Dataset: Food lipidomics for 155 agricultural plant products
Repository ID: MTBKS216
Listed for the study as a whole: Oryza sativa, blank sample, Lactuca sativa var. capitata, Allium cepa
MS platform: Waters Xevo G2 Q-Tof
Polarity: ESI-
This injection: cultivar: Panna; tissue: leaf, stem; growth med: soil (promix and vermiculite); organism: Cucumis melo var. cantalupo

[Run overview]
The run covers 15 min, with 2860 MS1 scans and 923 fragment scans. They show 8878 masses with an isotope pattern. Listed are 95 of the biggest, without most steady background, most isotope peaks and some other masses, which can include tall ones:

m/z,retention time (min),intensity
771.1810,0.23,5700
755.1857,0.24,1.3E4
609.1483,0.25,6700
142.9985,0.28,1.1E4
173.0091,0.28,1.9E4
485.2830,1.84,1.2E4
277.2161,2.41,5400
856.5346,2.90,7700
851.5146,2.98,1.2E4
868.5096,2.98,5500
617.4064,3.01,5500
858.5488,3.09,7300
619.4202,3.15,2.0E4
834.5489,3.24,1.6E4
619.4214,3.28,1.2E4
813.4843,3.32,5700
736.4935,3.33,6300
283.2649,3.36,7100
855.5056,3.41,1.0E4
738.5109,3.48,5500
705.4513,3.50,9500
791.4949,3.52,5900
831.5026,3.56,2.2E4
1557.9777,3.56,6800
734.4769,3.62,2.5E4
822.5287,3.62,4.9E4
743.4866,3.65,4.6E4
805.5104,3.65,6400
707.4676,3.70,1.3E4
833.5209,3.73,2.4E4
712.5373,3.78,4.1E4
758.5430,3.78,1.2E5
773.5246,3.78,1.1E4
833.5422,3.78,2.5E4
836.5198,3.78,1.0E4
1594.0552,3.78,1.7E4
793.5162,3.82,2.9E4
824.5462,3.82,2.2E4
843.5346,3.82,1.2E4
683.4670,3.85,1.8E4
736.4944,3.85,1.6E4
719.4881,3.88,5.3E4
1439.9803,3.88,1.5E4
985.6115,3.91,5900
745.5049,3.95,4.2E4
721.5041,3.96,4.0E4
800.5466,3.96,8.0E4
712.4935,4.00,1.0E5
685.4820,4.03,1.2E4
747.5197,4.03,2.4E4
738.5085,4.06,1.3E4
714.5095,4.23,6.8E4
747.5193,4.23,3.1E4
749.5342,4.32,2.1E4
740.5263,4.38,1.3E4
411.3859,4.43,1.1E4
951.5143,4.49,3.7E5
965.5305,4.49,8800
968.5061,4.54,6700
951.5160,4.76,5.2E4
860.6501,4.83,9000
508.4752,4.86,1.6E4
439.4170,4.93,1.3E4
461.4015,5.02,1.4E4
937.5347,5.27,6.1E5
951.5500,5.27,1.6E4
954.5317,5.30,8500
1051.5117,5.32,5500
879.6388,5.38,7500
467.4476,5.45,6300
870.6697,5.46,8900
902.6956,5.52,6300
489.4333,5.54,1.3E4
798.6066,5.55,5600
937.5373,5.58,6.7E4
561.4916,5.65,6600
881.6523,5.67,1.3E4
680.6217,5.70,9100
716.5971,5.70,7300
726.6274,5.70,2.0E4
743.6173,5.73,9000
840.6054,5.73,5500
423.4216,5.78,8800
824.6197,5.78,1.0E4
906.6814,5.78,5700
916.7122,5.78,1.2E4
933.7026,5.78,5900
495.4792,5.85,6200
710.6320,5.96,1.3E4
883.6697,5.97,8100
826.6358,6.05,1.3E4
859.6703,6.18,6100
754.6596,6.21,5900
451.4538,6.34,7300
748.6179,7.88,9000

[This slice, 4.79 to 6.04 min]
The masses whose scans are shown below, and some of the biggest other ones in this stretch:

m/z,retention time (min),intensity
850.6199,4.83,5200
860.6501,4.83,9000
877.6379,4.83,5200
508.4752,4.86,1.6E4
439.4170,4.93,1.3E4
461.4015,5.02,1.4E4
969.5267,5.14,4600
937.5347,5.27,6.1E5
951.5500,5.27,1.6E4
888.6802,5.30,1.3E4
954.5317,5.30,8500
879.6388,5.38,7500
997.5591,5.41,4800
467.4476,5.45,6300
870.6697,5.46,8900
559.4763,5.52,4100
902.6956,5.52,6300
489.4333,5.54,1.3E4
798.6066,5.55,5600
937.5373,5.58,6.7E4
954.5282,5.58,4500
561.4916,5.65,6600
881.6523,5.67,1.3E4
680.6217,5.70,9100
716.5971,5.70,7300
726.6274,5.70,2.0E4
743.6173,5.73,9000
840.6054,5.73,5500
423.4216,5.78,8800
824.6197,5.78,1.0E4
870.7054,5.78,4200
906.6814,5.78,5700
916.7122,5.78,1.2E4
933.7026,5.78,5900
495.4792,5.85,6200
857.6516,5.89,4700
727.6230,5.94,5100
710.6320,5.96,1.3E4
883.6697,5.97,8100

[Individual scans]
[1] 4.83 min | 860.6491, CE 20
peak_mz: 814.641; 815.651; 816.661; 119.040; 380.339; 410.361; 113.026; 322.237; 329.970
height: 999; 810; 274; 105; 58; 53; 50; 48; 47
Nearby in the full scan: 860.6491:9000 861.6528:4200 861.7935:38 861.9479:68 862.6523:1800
Tentative: HexCer 40:1;O4 (C46H89NO10, [M+HCOO]-). (hexosylceramide).
Peaks:
- 410.361 = C25H48NO3-
- 814.641 = C46H88NO10- loss of CH2O2

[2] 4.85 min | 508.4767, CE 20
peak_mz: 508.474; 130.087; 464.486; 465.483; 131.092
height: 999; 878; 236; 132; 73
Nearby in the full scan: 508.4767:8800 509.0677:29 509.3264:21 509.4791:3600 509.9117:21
C32H62NO3-; most likely C32H63NO3 as [M-H]-. No structure assigned. Likely class: Carboxylic acids and derivatives.
Peaks:
- 130.087 = C6H12NO2-
- 464.486 = C31H62NO- loss of CO2
- 508.474 = C32H62NO3- (precursor)
Chance of each structure for C32H63NO3 [M-H]-:
- 2-(hexacosanoylamino)-4-methylpentanoic acid, CCCCCCCCCCCCCCCCCCCCCCCCCC(=O)NC(CC(C)C)C(=O)O (in silico), p=0.16
- 2-(hexacosanoylamino)-3-methylpentanoic acid, CCCCCCCCCCCCCCCCCCCCCCCCCC(=O)NC(C(=O)O)C(C)CC (in silico), p=0.09
- not listed, p=0.75

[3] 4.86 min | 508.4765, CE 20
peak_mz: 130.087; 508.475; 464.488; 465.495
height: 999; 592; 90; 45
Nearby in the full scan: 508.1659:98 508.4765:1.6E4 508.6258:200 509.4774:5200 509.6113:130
Tentative formulas, best first: C32H62NO3-, score 0.58. If right, neutral C32H63NO3, [M-H]-.

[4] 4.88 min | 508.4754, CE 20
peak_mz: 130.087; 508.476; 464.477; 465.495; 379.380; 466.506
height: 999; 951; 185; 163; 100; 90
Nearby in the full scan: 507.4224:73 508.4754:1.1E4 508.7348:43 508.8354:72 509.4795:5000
C32H62NO3-; most likely C32H63NO3 as [M-H]-. No structure assigned. Likely class: Carboxylic acids and derivatives.
Peaks:
- 130.087 = C6H12NO2-
- 508.476 = C32H62NO3- (precursor)
Chance of each structure for C32H63NO3 [M-H]-:
- 2-(hexacosanoylamino)-4-methylpentanoic acid, CCCCCCCCCCCCCCCCCCCCCCCCCC(=O)NC(CC(C)C)C(=O)O (in silico), p=0.16
- 2-(hexacosanoylamino)-3-methylpentanoic acid, CCCCCCCCCCCCCCCCCCCCCCCCCC(=O)NC(C(=O)O)C(C)CC (in silico), p=0.09
- not listed, p=0.75

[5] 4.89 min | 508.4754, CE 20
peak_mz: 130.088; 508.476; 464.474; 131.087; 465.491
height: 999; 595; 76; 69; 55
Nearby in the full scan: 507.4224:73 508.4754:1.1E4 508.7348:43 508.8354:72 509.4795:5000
C32H62NO3-; most likely C32H63NO3 as [M-H]-. No structure assigned. Likely class: Carboxylic acids and derivatives.
Peaks:
- 130.088 = C6H12NO2-
- 131.087 = C10H11-
- 508.476 = C32H62NO3- (precursor)
Chance of each structure for C32H63NO3 [M-H]-:
- 2-(hexacosanoylamino)-4-methylpentanoic acid, CCCCCCCCCCCCCCCCCCCCCCCCCC(=O)NC(CC(C)C)C(=O)O (in silico), p=0.16
- 2-(hexacosanoylamino)-3-methylpentanoic acid, CCCCCCCCCCCCCCCCCCCCCCCCCC(=O)NC(C(=O)O)C(C)CC (in silico), p=0.09
- not listed, p=0.75

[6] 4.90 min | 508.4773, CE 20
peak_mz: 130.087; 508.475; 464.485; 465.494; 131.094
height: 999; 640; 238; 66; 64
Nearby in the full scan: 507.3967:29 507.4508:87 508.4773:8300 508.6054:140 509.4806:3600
C32H62NO3-; most likely C32H63NO3 as [M-H]-. No structure assigned. Likely class: Carboxylic acids and derivatives.
Peaks:
- 130.087 = C6H12NO2-
- 464.485 = C31H62NO- loss of CO2
- 508.475 = C32H62NO3- (precursor)
Chance of each structure for C32H63NO3 [M-H]-:
- 2-(hexacosanoylamino)-4-methylpentanoic acid, CCCCCCCCCCCCCCCCCCCCCCCCCC(=O)NC(CC(C)C)C(=O)O (in silico), p=0.16
- 2-(hexacosanoylamino)-3-methylpentanoic acid, CCCCCCCCCCCCCCCCCCCCCCCCCC(=O)NC(C(=O)O)C(C)CC (in silico), p=0.09
- not listed, p=0.75

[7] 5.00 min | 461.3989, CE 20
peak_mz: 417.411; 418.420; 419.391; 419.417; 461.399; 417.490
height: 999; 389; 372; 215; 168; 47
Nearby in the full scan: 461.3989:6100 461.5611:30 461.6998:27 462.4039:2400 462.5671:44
C30H53O3-; most likely C30H54O3 as [M-H]-. No structure assigned.
Peaks:
- 417.411 = C29H53O- loss of CO2
- 419.391 = C28H51O2- loss of C2H2O
- 461.399 = C30H53O3- (precursor)
Chance of each structure for C30H54O3 [M-H]-:
- CCCCCCCCCCCCCCCCCCCCCCCCCc1cc(O)cc(=O)o1 (in silico), p=0.14
- not listed, p=0.86

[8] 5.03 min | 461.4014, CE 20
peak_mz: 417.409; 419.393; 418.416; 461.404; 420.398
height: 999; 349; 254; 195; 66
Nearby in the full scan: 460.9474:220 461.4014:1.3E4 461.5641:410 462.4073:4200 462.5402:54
C30H53O3-; most likely C30H54O3 as [M-H]-. No structure assigned. A better scan would help confirm this.
Peaks:
- 417.409 = C29H53O- loss of CO2
- 461.404 = C30H53O3- (precursor)
Chance of each structure for C30H54O3 [M-H]-:
- CCCCCCCCCCCCCCCCCCCCCCCCCc1cc(O)cc(=O)o1 (in silico), p=0.17
- not listed, p=0.83

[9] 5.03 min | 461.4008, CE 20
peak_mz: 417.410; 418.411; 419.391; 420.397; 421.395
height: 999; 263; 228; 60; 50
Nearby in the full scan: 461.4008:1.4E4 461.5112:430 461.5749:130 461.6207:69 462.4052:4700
C30H53O3-; most likely C30H54O3 as [M-H]-. No structure assigned.
Peaks:
- 417.410 = C29H53O- loss of CO2
- 419.391 = C28H51O2- loss of C2H2O
Chance of each structure for C30H54O3 [M-H]-:
- CCCCCCCCCCCCCCCCCCCCCCCCCc1cc(O)cc(=O)o1 (in silico), p=0.14
- not listed, p=0.86

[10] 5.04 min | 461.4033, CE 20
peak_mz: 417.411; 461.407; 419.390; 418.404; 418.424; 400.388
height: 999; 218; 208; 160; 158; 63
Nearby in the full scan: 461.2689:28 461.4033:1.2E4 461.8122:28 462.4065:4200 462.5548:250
C30H53O3-; most likely C30H54O3 as [M-H]-. No structure assigned.
Peaks:
- 417.411 = C29H53O- loss of CO2
- 419.390 = C28H51O2- loss of C2H2O
Chance of each structure for C30H54O3 [M-H]-:
- CCCCCCCCCCCCCCCCCCCCCCCCCc1cc(O)cc(=O)o1 (in silico), p=0.19
- not listed, p=0.81

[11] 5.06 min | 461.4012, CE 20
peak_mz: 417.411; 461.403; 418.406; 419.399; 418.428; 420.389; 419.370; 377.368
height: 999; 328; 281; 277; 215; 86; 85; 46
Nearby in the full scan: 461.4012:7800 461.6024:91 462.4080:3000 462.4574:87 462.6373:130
C30H53O3-; most likely C30H54O3 as [M-H]-. No structure assigned.
Peaks:
- 417.411 = C29H53O- loss of CO2
- 461.403 = C30H53O3- (precursor)
Chance of each structure for C30H54O3 [M-H]-:
- CCCCCCCCCCCCCCCCCCCCCCCCCc1cc(O)cc(=O)o1 (in silico), p=0.19
- not listed, p=0.81

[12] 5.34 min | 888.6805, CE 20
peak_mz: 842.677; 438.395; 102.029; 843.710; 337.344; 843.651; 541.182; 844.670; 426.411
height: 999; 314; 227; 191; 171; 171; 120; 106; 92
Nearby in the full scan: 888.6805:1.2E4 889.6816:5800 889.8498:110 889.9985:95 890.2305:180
The ion is C49H94NO12-. Likely class: Sphingolipids.
Peaks:
- 426.411 = C30H52N-
- 438.395 = C27H52NO3-
- 842.677 = C48H92NO10- loss of CH2O2
- 843.651 = C48H91O11- loss of CH3NO

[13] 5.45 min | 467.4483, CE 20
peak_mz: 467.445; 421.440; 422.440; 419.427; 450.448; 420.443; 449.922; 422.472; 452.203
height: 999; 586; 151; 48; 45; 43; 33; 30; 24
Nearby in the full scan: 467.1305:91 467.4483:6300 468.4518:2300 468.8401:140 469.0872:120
Tentative composition C30H59O3-. Likely class: Fatty Acyls.
Peaks:
- 419.427 = C29H55O- loss of CH4O2
- 421.440 = C29H57O- loss of CH2O2
- 467.445 = C30H59O3- (precursor)

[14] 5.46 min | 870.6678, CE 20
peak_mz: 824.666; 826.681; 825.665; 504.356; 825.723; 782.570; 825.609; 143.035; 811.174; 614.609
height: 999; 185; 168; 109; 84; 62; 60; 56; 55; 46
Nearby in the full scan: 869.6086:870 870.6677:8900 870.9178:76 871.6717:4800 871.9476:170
The ion is C49H92NO11-. Likely class: Sphingolipids.
Peaks:
- 143.035 = C6H7O4-
- 504.356 = C26H50NO8-
- 614.609 = C38H80NO4-
- 824.666 = C48H90NO9- loss of CH2O2
- 825.609 = C47H85O11- loss of C2H7N
- 825.665 = C48H91NO9-•
- 826.681 = C48H92NO9- loss of CO2

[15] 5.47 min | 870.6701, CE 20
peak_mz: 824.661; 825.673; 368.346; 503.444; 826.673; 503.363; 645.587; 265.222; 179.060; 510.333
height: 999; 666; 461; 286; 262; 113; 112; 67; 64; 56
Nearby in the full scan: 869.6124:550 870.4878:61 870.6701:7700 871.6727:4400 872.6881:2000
The ion is C49H92NO11-.
Peaks:
- 368.346 = C27H44-•
- 503.444 = C33H59O3-
- 824.661 = C48H90NO9- loss of CH2O2
- 825.673 = C48H91NO9-•
- 826.673 = C48H92NO9- loss of CO2

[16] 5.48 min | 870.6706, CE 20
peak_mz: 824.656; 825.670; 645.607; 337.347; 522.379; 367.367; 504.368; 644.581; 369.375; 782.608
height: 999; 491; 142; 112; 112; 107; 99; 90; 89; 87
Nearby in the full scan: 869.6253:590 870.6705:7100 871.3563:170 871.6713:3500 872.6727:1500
The ion is C49H92NO11-. Likely class: Sphingolipids.
Peaks:
- 337.347 = C23H45O-
- 369.375 = C24H49O2-
- 522.379 = C30H52NO6-
- 644.581 = C38H78NO6-
- 824.656 = C48H90NO9- loss of CH2O2
- 825.670 = C48H91NO9-•

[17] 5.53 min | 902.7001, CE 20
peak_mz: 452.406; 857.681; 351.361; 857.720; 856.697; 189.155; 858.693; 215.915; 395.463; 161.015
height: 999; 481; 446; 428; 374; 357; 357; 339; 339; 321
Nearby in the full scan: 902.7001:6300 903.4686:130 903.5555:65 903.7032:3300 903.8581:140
Tentative composition C50H96NO12-.

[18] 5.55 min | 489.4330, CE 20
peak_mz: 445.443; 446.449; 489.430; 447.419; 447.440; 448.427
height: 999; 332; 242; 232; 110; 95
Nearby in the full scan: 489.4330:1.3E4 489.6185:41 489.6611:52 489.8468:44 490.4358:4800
C32H57O3-; most likely C32H58O3 as [M-H]-. No structure assigned. Likely class: Pyrans.
Peaks:
- 445.443 = C31H57O- loss of CO2
- 447.419 = C30H55O2- loss of C2H2O
- 489.430 = C32H57O3- (precursor)
Chance of each structure for C32H58O3 [M-H]-:
- CCCCCCCCCCCCCCCCCCCCCCCCCCCc1cc(O)cc(=O)o1 (in silico), p=0.15
- isotenuifolide, C=C1OC(=O)C(=CCCCCCCCCCCCCCCCCCCCCCCCCCC)C1O, p=0.03
- not listed, p=0.82

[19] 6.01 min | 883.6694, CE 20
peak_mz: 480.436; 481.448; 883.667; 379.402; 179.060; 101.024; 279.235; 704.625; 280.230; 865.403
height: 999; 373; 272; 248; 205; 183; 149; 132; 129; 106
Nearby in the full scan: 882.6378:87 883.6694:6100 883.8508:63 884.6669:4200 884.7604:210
Tentatively CCCCCC=CCC=CCCCCCCCC(=O)OCC1OC(OC2CCC3(C)C(=CCC4C3CCC3(C)C(C(C)CCC(CC)C(C)C)CCC43)C2)C(O)C(O)C1O or a related isomer (C53H90O7, [M+HCOO]-). A better scan would help confirm this.
Peaks:
- 101.024 = C4H5O3-
- 480.436 = C34H56O-•
- 704.625 = C52H80-•
- 883.667 = C54H91O9- (precursor)

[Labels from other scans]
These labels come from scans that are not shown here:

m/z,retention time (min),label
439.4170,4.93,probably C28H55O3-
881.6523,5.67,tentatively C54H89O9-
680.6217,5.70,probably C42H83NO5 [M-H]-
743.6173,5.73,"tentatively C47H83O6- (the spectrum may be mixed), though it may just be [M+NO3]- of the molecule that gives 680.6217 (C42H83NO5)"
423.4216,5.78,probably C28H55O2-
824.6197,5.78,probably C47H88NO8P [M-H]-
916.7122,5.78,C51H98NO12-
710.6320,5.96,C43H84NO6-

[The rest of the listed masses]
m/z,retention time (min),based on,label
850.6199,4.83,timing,probably [M+Cl]- of the molecule that gives 860.6501 (tentatively HexCer 40:1;O4 or an isomer)
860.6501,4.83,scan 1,"tentatively HexCer 40:1;O4 or an isomer, C46H89NO10 [M+HCOO]-"
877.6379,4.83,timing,probably [M+NO3]- of the molecule that gives 860.6501 (tentatively HexCer 40:1;O4 or an isomer)
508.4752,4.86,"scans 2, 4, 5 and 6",probably C32H63NO3 [M-H]-
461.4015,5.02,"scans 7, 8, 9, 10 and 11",probably C30H54O3 [M-H]-
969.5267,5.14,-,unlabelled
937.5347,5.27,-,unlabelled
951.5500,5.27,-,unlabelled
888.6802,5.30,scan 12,C49H94NO12-
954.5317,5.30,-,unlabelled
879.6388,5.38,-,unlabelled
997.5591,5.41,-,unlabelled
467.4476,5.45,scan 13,tentatively C30H59O3-
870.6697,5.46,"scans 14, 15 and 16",C49H92NO11-
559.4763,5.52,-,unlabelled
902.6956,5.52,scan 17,tentatively C50H96NO12-
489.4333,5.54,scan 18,probably C32H58O3 [M-H]-
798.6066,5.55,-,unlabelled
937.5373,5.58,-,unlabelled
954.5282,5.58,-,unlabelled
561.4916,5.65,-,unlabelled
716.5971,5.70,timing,probably [M+Cl]- of the molecule that gives 680.6217 (C42H83NO5)
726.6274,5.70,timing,probably [M+HCOO]- of the molecule that gives 680.6217 (C42H83NO5)
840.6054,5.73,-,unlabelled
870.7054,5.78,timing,probably [M-H]- of the molecule that gives 916.7122 (C50H97NO10)
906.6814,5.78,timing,probably [M+Cl]- of the molecule that gives 916.7122 (C50H97NO10)
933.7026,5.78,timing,probably [M+NO3]- of the molecule that gives 916.7122 (C50H97NO10)
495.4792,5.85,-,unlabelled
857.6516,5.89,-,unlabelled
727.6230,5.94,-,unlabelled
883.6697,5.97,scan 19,"tentatively CCCCCC=CCC=CCCCCCCCC(=O)OCC1OC(OC2CCC3(C)C(=CCC4C3CCC3(C)C(C(C)CCC(CC)C(C)C)CCC43)C2)C(O)C(O)C1O or an isomer, C53H90O7 [M+HCOO]-"

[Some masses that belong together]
- At 4.83 min, 3 masses probably come from one molecule, tentatively HexCer 40:1;O4 or an isomer (C46H89NO10): 860.6501 [M+HCOO]-, 850.6199 [M+Cl]- and 877.6379 [M+NO3]-.
- At 5.70 min, 3 masses probably come from one molecule, C42H83NO5: 680.6217 [M-H]-, 726.6274 [M+HCOO]- and 716.5971 [M+Cl]-.
- At 5.78 min, 4 masses probably come from one molecule, C50H97NO10: 916.7122 [M+HCOO]-, 870.7054 [M-H]-, 906.6814 [M+Cl]- and 933.7026 [M+NO3]-.